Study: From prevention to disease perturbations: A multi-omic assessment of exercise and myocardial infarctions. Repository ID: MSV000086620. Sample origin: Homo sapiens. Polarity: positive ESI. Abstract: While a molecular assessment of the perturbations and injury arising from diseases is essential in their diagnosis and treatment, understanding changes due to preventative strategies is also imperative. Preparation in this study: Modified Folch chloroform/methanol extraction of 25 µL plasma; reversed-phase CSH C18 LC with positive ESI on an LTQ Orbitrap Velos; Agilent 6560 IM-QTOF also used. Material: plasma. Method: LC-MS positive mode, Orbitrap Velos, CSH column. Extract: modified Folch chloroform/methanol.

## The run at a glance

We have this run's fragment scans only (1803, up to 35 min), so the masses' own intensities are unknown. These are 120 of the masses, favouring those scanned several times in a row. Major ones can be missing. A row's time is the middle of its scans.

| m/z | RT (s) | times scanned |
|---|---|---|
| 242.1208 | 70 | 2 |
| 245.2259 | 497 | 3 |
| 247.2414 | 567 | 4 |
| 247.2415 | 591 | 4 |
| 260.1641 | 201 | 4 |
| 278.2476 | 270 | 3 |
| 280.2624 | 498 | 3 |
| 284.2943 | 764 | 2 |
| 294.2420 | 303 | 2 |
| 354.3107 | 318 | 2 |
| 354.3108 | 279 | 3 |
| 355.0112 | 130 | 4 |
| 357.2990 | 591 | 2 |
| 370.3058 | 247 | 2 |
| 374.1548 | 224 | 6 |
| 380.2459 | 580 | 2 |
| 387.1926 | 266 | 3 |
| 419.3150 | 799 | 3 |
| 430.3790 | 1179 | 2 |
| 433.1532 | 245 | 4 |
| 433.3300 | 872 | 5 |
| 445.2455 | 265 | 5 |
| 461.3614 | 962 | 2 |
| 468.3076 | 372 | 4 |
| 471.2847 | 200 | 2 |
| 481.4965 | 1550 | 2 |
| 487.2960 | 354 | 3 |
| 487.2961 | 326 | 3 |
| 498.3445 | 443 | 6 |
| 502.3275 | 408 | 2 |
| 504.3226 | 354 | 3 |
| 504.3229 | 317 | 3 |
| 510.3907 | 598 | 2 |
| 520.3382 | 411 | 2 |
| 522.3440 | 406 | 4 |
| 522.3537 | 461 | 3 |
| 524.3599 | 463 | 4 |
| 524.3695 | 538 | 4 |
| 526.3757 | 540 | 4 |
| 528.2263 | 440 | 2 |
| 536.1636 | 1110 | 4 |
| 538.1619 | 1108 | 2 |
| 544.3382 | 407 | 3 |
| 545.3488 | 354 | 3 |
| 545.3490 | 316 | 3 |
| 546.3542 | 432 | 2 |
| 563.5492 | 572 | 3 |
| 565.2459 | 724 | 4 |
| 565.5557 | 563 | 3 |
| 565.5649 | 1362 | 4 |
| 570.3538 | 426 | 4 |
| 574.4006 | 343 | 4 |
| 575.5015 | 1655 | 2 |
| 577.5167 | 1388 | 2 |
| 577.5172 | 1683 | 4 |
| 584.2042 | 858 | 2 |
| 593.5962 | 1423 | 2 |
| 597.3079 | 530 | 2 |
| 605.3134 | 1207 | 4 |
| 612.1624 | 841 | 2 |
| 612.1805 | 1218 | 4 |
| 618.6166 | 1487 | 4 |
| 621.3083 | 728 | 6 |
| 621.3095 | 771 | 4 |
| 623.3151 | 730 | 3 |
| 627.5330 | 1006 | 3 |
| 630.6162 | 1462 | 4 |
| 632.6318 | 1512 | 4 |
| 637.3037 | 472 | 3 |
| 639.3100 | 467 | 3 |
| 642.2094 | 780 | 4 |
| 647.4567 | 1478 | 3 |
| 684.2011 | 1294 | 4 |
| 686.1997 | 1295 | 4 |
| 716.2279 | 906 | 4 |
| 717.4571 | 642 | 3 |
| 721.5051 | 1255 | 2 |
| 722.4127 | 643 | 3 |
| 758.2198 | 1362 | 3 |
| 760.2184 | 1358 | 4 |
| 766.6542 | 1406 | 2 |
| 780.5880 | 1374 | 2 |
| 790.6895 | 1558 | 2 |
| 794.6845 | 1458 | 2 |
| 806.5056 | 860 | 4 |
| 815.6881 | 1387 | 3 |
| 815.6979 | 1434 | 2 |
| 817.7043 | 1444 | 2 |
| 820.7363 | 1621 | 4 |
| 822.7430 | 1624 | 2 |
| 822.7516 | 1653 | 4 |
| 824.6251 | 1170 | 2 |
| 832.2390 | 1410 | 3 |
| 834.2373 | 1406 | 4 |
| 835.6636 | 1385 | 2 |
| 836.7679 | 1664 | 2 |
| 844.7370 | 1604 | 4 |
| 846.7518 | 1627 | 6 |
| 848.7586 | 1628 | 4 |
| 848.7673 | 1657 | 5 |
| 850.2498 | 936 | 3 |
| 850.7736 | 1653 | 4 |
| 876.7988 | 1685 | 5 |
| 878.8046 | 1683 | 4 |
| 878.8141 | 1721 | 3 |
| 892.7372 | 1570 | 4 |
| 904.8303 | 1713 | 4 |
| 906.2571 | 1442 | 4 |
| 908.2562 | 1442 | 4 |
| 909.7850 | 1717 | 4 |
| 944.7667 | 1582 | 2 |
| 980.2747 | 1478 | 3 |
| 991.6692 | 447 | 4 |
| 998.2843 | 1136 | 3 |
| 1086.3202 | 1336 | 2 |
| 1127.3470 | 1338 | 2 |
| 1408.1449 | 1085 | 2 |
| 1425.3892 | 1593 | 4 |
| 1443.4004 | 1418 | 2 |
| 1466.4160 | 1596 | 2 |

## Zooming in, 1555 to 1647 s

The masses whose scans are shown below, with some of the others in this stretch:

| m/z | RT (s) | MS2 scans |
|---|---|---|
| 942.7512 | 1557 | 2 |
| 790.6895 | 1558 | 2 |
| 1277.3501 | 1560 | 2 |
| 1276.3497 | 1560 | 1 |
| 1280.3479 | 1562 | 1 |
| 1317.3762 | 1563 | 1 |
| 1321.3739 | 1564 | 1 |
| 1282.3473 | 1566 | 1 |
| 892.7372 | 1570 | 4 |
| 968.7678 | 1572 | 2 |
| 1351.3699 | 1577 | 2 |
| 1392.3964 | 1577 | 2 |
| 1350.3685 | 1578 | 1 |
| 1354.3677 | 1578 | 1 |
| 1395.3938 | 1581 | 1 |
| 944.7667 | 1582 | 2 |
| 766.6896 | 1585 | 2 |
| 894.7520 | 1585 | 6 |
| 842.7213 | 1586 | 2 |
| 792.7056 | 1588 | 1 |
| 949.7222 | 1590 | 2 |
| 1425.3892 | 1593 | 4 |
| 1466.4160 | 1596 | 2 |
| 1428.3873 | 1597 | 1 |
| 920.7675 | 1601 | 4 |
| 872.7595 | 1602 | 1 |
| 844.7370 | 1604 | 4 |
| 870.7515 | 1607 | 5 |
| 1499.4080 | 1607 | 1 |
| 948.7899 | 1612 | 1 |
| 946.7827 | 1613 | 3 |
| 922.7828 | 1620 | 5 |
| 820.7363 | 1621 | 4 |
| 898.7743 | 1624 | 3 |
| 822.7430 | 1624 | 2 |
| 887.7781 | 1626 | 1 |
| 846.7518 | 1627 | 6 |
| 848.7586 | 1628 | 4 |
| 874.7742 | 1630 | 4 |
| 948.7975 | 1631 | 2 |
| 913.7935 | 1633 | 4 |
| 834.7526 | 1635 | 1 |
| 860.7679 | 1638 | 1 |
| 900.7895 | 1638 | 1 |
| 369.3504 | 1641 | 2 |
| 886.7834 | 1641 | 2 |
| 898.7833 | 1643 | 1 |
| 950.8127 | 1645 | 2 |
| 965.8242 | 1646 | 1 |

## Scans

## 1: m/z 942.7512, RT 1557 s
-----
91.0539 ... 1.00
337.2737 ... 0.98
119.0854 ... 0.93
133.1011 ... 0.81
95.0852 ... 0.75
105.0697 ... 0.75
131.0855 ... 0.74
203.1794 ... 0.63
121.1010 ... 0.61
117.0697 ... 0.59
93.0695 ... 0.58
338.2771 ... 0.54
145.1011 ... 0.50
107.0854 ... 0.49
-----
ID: Ion C61H100NO6+, likely [M+NH4]+ of C61H96O6; structure open. Confidence 0.98.
Assigned peaks:
  m/z 337.2737 C21H37O3+
  m/z 203.1794 C15H23+
  m/z 145.1011 C11H13+
  m/z 133.1011 C10H13+
  m/z 131.0855 C10H11+
  m/z 121.1010 C9H13+
  m/z 119.0854 C9H11+
  m/z 117.0697 C9H9+
  m/z 107.0854 C8H11+
  m/z 105.0697 C8H9+
  m/z 95.0852 C7H11+
  m/z 93.0695 C7H9+
  m/z 91.0539 C7H7+

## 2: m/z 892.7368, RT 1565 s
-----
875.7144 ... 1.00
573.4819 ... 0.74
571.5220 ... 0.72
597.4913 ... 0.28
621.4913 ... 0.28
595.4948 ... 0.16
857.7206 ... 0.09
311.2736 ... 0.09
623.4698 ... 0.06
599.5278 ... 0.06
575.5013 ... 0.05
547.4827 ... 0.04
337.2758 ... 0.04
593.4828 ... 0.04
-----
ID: Ion formula probably C57H98NO6+.
Assigned peaks:
  m/z 875.7144 C57H95O6+ (NH3 lost)
  m/z 575.5013 C37H67O4+
  m/z 571.5220 C42H67+
  m/z 311.2736 C23H35+

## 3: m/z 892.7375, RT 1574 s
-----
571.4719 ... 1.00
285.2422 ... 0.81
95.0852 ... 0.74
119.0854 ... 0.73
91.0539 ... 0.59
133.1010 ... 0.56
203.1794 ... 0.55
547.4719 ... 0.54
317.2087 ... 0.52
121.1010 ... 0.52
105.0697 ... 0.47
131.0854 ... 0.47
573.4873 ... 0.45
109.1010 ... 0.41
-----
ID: Ion C57H98NO6+, likely [M+NH4]+ of C57H94O6; structure open. Confidence 0.98.
Assigned peaks:
  m/z 573.4873 C37H65O4+
  m/z 571.4719 C37H63O4+
  m/z 547.4719 C35H63O4+
  m/z 285.2422 C17H33O3+
  m/z 203.1794 C15H23+
  m/z 133.1010 C10H13+
  m/z 131.0854 C10H11+
  m/z 121.1010 C9H13+
  m/z 119.0854 C9H11+
  m/z 109.1010 C8H13+
  m/z 105.0697 C8H9+
  m/z 95.0852 C7H11+
  m/z 91.0539 C7H7+

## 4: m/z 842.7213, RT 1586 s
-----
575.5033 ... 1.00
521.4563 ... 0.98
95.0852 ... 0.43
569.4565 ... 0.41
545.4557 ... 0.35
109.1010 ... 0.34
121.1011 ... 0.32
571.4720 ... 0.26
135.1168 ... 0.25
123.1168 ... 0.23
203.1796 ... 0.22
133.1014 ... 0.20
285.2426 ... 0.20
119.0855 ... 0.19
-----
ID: [M+NH4]+ of TG 50:5, C53H92O6 (rule-based lipid annotation). Sum composition; the individual chains are not resolved.
Assigned peaks:
  m/z 575.5033 C37H67O4+
  m/z 571.4720 C37H63O4+
  m/z 569.4565 C37H61O4+
  m/z 545.4557 C35H61O4+
  m/z 521.4563 C33H61O4+
  m/z 285.2426 C17H33O3+
  m/z 203.1796 C15H23+
  m/z 135.1168 C10H15+
  m/z 133.1014 C10H13+
  m/z 123.1168 C9H15+
  m/z 121.1011 C9H13+
  m/z 119.0855 C9H11+
  m/z 109.1010 C8H13+
  m/z 95.0852 C7H11+

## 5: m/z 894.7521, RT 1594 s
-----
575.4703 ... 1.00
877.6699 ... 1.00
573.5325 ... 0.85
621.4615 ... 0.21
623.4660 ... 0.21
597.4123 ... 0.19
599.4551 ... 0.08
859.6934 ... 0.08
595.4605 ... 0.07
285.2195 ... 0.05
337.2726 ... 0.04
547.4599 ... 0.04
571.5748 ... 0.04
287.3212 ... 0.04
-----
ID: Ion formula probably C57H100NO6+. Confidence 0.81.
Assigned peaks:
  m/z 623.4660 C40H63O5+
  m/z 575.4703 C39H61NO2+•
  m/z 337.2726 C21H37O3+

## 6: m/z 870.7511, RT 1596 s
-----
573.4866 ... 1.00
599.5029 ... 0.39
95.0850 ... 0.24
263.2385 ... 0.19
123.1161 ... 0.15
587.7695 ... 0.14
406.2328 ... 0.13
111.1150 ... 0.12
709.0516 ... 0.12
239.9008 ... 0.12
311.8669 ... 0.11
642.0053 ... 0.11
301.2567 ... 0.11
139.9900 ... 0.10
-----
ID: Lipid: TG 52:5 (C55H96O6, [M+NH4]+).
Assigned peaks:
  m/z 599.5029 C39H67O4+
  m/z 573.4866 C37H65O4+
  m/z 123.1161 C9H15+
  m/z 95.0850 C7H11+

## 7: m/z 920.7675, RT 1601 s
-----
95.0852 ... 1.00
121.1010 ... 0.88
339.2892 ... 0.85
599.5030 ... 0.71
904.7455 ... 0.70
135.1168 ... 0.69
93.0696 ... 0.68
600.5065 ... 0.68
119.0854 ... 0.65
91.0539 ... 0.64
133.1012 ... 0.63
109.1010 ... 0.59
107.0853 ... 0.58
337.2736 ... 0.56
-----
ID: Level 3: TG 56:8 | C59H98O6 | [M+NH4]+.
Assigned peaks:
  m/z 599.5030 C39H67O4+
  m/z 339.2892 C21H39O3+
  m/z 337.2736 C21H37O3+
  m/z 135.1168 C10H15+
  m/z 133.1012 C10H13+
  m/z 121.1010 C9H13+
  m/z 119.0854 C9H11+
  m/z 109.1010 C8H13+
  m/z 107.0853 C8H11+
  m/z 95.0852 C7H11+
  m/z 93.0696 C7H9+
  m/z 91.0539 C7H7+

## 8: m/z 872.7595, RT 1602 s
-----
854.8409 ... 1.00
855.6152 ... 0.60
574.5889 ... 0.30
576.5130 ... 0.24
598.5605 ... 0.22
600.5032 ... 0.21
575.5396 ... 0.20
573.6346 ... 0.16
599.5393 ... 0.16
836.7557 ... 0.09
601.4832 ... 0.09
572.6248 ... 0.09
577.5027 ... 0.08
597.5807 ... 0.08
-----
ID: Ion formula probably C55H100NO6+. What was isolated is the M+2 isotope of that ion.

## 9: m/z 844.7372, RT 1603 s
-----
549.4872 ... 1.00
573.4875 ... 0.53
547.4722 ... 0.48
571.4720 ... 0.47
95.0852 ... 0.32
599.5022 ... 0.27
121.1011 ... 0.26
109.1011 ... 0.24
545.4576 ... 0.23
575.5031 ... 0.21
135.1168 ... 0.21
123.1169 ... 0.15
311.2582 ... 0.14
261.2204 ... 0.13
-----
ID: Level 3: TG 50:4 | C53H94O6 | [M+NH4]+.
Assigned peaks:
  m/z 599.5022 C39H67O4+
  m/z 575.5031 C37H67O4+
  m/z 573.4875 C37H65O4+
  m/z 571.4720 C37H63O4+
  m/z 549.4872 C35H65O4+
  m/z 547.4722 C35H63O4+
  m/z 545.4576 C35H61O4+
  m/z 311.2582 C19H35O3+
  m/z 261.2204 C18H29O+
  m/z 135.1168 C10H15+
  m/z 123.1169 C9H15+
  m/z 121.1011 C9H13+
  m/z 109.1011 C8H13+
  m/z 95.0852 C7H11+

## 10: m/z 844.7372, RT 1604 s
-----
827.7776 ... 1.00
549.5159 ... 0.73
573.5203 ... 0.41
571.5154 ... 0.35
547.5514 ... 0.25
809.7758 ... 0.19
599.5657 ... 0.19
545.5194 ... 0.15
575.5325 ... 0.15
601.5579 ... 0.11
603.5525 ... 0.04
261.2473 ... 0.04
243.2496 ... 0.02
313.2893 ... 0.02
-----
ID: Ion formula probably C53H98NO6+.

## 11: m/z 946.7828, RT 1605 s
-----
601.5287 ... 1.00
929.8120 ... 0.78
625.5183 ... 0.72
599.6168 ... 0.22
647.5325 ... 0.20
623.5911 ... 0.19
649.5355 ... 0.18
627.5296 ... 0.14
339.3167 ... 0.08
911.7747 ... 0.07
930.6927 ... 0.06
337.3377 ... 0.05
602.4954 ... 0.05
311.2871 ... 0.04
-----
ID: Composition C61H104NO6+; not identified further. Confidence 0.97.
Assigned peaks:
  m/z 625.5183 C41H69O4+

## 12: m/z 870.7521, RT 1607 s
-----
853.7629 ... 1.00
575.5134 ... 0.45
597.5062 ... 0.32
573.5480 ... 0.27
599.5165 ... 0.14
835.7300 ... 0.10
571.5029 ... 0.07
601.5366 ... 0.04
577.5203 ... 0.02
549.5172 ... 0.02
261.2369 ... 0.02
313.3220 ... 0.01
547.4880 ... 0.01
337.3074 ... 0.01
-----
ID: Ion formula probably C55H100NO6+.

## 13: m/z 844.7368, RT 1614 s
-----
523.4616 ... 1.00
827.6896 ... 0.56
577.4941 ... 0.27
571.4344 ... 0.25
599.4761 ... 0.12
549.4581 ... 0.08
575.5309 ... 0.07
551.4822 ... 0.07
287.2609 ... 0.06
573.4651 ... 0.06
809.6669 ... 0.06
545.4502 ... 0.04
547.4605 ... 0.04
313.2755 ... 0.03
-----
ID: Ion formula probably C53H98NO6+. Much of the strong signal is not assigned to this ion.

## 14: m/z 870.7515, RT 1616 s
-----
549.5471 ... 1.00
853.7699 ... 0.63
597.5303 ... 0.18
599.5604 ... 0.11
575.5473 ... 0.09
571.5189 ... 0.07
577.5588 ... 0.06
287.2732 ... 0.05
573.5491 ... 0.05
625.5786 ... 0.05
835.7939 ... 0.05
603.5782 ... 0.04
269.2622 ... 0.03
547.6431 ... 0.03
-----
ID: Composition C55H100NO6+; not identified further. A better scan would help confirm this. Confidence 0.98.
Assigned peaks:
  m/z 599.5604 C37H75O5+
  m/z 287.2732 C21H35+

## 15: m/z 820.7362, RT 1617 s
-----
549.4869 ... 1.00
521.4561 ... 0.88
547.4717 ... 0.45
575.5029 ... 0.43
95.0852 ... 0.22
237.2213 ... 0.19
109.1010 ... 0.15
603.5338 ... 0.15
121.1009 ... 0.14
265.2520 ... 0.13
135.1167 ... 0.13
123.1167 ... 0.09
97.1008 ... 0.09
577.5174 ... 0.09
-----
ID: Lipid: TG 48:2 (C51H94O6, [M+NH4]+). Sum composition; the individual chains are not resolved.
Assigned peaks:
  m/z 603.5338 C39H71O4+
  m/z 577.5174 C37H69O4+
  m/z 575.5029 C37H67O4+
  m/z 549.4869 C35H65O4+
  m/z 547.4717 C35H63O4+
  m/z 521.4561 C33H61O4+
  m/z 265.2520 C18H33O+
  m/z 237.2213 C16H29O+
  m/z 135.1167 C10H15+
  m/z 123.1167 C9H15+
  m/z 121.1009 C9H13+
  m/z 109.1010 C8H13+
  m/z 97.1008 C7H13+
  m/z 95.0852 C7H11+

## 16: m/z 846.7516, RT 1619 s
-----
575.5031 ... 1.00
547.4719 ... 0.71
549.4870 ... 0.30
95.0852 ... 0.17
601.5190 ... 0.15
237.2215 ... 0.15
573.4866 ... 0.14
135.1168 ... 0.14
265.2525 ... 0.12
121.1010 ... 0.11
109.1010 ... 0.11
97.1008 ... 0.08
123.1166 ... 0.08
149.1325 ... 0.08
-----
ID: [M+NH4]+ of TG 50:3, C53H96O6 (rule-based lipid annotation).
Assigned peaks:
  m/z 601.5190 C39H69O4+
  m/z 575.5031 C37H67O4+
  m/z 573.4866 C37H65O4+
  m/z 549.4870 C35H65O4+
  m/z 547.4719 C35H63O4+
  m/z 265.2525 C18H33O+
  m/z 237.2215 C16H29O+
  m/z 149.1325 C11H17+
  m/z 135.1168 C10H15+
  m/z 123.1166 C9H15+
  m/z 121.1010 C9H13+
  m/z 109.1010 C8H13+
  m/z 97.1008 C7H13+
  m/z 95.0852 C7H11+

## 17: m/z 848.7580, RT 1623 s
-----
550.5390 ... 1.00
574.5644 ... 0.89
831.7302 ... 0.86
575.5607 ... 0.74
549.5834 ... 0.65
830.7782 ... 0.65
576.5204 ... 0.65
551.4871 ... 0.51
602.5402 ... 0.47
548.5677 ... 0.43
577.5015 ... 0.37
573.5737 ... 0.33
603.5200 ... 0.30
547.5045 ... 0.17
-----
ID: Ion formula probably C53H100NO6+. What was isolated is the M+2 isotope of that ion.

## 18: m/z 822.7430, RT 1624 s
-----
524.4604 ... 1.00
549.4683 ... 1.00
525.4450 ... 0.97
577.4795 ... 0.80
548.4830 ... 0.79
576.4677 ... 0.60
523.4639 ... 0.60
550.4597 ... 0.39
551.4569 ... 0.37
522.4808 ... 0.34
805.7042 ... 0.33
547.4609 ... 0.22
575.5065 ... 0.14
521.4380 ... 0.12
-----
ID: Ion formula probably C51H98NO6+. What was isolated is the M+2 isotope of that ion.

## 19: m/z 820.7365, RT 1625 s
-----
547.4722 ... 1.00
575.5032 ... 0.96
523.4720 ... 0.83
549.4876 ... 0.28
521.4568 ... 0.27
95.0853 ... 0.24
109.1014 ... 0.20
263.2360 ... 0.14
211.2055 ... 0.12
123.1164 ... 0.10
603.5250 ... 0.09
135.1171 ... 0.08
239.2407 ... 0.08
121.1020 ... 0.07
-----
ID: Lipid: TG 48:2 (C51H94O6, [M+NH4]+).
Assigned peaks:
  m/z 575.5032 C37H67O4+
  m/z 549.4876 C35H65O4+
  m/z 547.4722 C35H63O4+
  m/z 523.4720 C33H63O4+
  m/z 521.4568 C33H61O4+
  m/z 263.2360 C18H31O+
  m/z 211.2055 C14H27O+
  m/z 135.1171 C10H15+
  m/z 123.1164 C9H15+
  m/z 121.1020 C9H13+
  m/z 109.1014 C8H13+
  m/z 95.0853 C7H11+

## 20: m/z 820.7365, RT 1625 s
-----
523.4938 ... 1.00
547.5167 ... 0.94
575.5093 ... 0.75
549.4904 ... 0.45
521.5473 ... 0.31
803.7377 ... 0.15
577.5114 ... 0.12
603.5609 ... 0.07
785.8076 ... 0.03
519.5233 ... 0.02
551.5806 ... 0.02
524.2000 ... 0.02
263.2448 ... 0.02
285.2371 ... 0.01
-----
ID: Composition C51H98NO6+; not identified further. A better scan would help confirm this.

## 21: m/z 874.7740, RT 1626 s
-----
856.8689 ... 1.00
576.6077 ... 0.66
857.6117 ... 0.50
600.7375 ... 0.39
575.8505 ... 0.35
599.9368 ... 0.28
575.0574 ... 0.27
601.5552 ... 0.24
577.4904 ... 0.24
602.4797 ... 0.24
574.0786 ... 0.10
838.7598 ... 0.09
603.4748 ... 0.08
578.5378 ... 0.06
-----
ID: Ion formula probably C55H102NO6+. What was isolated is the M+2 isotope of that ion.

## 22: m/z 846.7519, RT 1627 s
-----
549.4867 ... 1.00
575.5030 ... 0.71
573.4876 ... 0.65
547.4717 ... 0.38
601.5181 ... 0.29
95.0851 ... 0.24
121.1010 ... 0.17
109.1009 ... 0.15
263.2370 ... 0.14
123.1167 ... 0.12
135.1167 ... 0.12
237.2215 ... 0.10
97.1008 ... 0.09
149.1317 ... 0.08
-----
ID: Level 3: TG 50:3 | C53H96O6 | [M+NH4]+. Only the total of carbons and double bonds is known.
Assigned peaks:
  m/z 601.5181 C39H69O4+
  m/z 575.5030 C37H67O4+
  m/z 573.4876 C37H65O4+
  m/z 549.4867 C35H65O4+
  m/z 547.4717 C35H63O4+
  m/z 263.2370 C18H31O+
  m/z 237.2215 C16H29O+
  m/z 149.1317 C11H17+
  m/z 135.1167 C10H15+
  m/z 123.1167 C9H15+
  m/z 121.1010 C9H13+
  m/z 109.1009 C8H13+
  m/z 97.1008 C7H13+
  m/z 95.0851 C7H11+

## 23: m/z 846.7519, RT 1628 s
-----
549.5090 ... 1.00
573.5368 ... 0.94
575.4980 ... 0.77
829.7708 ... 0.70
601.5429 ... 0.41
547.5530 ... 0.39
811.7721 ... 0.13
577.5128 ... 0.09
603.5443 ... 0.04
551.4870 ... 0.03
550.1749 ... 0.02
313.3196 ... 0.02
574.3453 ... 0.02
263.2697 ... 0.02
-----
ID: Composition C53H100NO6+; not identified further.

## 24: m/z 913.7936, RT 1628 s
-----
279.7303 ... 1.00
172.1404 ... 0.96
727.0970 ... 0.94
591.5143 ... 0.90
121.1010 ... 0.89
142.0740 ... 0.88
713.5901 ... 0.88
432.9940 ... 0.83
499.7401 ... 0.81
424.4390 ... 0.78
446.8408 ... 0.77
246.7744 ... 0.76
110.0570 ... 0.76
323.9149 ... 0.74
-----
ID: Ion formula probably C57H105N2O6+. Another ion of the same compound would help confirm this.

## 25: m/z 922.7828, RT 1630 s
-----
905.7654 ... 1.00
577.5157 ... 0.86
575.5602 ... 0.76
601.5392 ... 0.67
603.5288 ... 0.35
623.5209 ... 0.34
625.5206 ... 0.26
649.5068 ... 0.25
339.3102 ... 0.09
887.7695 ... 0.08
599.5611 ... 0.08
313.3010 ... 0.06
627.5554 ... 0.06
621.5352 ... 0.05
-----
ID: Ion formula probably C59H104NO6+.

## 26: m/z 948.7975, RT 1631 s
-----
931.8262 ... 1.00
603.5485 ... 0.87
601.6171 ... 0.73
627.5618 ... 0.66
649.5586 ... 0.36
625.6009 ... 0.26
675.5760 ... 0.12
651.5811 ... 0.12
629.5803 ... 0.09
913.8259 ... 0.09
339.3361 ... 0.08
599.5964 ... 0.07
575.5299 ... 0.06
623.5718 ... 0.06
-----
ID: Ion formula probably C61H106NO6+. A better scan would help confirm this.

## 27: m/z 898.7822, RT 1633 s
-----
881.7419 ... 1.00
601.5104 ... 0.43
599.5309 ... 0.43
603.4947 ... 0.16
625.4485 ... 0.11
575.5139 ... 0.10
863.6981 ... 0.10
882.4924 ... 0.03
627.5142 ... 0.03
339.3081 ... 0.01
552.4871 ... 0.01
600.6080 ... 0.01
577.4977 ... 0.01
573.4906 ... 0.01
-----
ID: Ion formula probably C57H104NO6+. A better scan would help confirm this.

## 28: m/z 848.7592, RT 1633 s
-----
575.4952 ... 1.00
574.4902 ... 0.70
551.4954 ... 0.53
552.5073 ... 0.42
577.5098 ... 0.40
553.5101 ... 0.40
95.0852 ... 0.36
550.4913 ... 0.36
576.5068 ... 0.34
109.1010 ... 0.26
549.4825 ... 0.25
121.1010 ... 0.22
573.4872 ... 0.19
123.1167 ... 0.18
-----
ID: Ion formula probably C53H100NO6+. What was isolated is the M+2 isotope of that ion.

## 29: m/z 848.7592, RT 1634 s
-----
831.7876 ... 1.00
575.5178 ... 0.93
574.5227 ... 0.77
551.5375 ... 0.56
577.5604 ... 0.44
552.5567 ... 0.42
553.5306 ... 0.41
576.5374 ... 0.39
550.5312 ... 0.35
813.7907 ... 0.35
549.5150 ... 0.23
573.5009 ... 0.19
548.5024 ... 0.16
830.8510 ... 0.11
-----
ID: Ion formula probably C53H100NO6+. What was isolated is the M+2 isotope of that ion.

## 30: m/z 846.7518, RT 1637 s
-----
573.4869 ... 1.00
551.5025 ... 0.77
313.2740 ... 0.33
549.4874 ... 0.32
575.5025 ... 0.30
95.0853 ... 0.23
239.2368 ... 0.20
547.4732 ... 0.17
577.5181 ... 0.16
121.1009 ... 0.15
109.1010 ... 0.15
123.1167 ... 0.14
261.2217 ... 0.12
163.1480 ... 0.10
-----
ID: Level 3: TG 50:3 | C53H96O6 | [M+NH4]+.
Assigned peaks:
  m/z 577.5181 C37H69O4+
  m/z 575.5025 C37H67O4+
  m/z 573.4869 C37H65O4+
  m/z 551.5025 C35H67O4+
  m/z 549.4874 C35H65O4+
  m/z 547.4732 C35H63O4+
  m/z 313.2740 C19H37O3+
  m/z 261.2217 C18H29O+
  m/z 239.2368 C16H31O+
  m/z 163.1480 C12H19+
  m/z 123.1167 C9H15+
  m/z 121.1009 C9H13+
  m/z 109.1010 C8H13+
  m/z 95.0853 C7H11+

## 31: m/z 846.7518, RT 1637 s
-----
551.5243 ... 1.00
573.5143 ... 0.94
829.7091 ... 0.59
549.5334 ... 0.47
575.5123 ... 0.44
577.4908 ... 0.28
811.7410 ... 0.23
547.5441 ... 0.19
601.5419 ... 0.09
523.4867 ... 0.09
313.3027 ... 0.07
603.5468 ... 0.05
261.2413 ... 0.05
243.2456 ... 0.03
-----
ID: Composition C53H100NO6+; not identified further. A better scan would help confirm this.

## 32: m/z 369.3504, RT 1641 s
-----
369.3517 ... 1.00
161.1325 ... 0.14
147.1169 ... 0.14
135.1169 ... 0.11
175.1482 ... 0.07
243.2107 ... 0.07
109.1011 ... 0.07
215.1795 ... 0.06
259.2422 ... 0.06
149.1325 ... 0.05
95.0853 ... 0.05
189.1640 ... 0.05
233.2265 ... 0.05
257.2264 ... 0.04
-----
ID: Composition C27H45+; not identified further. Confidence 1.00. Class: Steroids and steroid derivatives.
Assigned peaks:
  m/z 369.3517 C27H45+ (precursor)
  m/z 259.2422 C19H31+
  m/z 257.2264 C19H29+
  m/z 243.2107 C18H27+
  m/z 233.2265 C17H29+
  m/z 215.1795 C16H23+
  m/z 189.1640 C14H21+
  m/z 175.1482 C13H19+
  m/z 161.1325 C12H17+
  m/z 149.1325 C11H17+
  m/z 147.1169 C11H15+
  m/z 135.1169 C10H15+
  m/z 109.1011 C8H13+
  m/z 95.0853 C7H11+

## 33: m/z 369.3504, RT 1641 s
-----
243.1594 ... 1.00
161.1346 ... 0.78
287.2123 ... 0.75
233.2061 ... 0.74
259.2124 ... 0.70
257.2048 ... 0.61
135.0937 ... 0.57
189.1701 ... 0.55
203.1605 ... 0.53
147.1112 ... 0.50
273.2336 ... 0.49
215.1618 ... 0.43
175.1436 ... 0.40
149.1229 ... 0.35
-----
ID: Ion formula probably C27H45+. A better scan would help confirm this. Much of the strong signal is not assigned to this ion.

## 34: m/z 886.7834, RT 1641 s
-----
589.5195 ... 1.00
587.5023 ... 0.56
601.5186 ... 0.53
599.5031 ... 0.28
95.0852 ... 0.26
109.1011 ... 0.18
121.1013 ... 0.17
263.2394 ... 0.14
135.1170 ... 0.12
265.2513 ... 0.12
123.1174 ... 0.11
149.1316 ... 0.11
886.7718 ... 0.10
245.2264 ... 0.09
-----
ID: [M+NH4]+ of TG 53:4, C56H100O6 (rule-based lipid annotation).
Assigned peaks:
  m/z 601.5186 C39H69O4+
  m/z 599.5031 C39H67O4+
  m/z 589.5195 C38H69O4+
  m/z 587.5023 C38H67O4+
  m/z 245.2264 C18H29+
  m/z 149.1316 C11H17+
  m/z 135.1170 C10H15+
  m/z 123.1174 C9H15+
  m/z 121.1013 C9H13+
  m/z 109.1011 C8H13+
  m/z 95.0852 C7H11+

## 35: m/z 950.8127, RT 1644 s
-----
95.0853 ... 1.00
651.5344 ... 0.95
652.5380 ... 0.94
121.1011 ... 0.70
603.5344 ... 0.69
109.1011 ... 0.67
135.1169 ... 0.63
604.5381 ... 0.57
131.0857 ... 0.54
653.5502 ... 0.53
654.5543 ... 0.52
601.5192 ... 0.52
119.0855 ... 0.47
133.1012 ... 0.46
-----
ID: [M+NH4]+ of TG 58:7, C61H104O6 (rule-based lipid annotation).
Assigned peaks:
  m/z 653.5502 C43H73O4+
  m/z 651.5344 C43H71O4+
  m/z 603.5344 C39H71O4+
  m/z 601.5192 C39H69O4+
  m/z 135.1169 C10H15+
  m/z 133.1012 C10H13+
  m/z 131.0857 C10H11+
  m/z 121.1011 C9H13+
  m/z 119.0855 C9H11+
  m/z 109.1011 C8H13+
  m/z 95.0853 C7H11+

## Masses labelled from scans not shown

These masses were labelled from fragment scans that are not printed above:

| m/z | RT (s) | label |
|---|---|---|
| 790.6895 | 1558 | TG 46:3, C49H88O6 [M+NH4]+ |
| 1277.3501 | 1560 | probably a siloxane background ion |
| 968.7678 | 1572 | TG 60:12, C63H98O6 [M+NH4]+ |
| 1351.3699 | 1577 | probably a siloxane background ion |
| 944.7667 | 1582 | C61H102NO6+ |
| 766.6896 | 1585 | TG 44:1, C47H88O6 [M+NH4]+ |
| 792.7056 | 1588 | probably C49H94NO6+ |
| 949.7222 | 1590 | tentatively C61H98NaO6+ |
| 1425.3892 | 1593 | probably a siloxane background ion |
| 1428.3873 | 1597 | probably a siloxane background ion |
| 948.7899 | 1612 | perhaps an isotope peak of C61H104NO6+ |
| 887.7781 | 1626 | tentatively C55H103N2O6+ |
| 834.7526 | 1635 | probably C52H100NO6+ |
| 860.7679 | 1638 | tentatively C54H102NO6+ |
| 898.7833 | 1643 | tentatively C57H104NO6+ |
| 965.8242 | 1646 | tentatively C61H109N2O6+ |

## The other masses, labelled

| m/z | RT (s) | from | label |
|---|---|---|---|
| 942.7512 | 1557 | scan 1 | probably C61H96O6 [M+NH4]+ |
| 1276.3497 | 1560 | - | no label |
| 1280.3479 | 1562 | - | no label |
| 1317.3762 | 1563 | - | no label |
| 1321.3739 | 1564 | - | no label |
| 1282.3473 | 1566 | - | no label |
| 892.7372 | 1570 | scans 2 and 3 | probably C57H94O6 [M+NH4]+ |
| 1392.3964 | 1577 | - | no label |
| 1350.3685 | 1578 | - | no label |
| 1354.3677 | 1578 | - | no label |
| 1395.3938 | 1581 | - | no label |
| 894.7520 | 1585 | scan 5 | tentatively C57H100NO6+ |
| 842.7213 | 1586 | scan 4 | TG 50:5, C53H92O6 [M+NH4]+ |
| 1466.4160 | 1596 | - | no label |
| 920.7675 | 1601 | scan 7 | TG 56:8, C59H98O6 [M+NH4]+ |
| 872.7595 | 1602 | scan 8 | perhaps an isotope peak of C55H100NO6+ |
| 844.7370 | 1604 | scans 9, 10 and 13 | TG 50:4, C53H94O6 [M+NH4]+ |
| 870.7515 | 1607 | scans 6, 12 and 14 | TG 52:5, C55H96O6 [M+NH4]+ |
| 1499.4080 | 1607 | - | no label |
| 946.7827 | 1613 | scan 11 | C61H104NO6+ |
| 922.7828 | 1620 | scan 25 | tentatively C59H104NO6+ |
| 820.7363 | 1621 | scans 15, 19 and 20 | TG 48:2, C51H94O6 [M+NH4]+ |
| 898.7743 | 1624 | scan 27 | tentatively C57H104NO6+ |
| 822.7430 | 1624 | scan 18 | perhaps an isotope peak of C51H98NO6+ |
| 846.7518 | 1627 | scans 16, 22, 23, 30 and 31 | TG 50:3, C53H96O6 [M+NH4]+ |
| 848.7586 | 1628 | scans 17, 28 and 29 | perhaps an isotope peak of C53H100NO6+ |
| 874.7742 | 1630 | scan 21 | perhaps an isotope peak of C55H102NO6+ |
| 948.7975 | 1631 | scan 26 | tentatively C61H106NO6+ |
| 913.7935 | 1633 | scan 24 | tentatively C57H105N2O6+ |
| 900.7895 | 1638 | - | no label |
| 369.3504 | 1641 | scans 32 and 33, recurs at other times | C27H45+ (perhaps background, or a peak's tail) |
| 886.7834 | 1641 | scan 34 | TG 53:4, C56H100O6 [M+NH4]+ |
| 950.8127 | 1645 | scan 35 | TG 58:7, C61H104O6 [M+NH4]+ |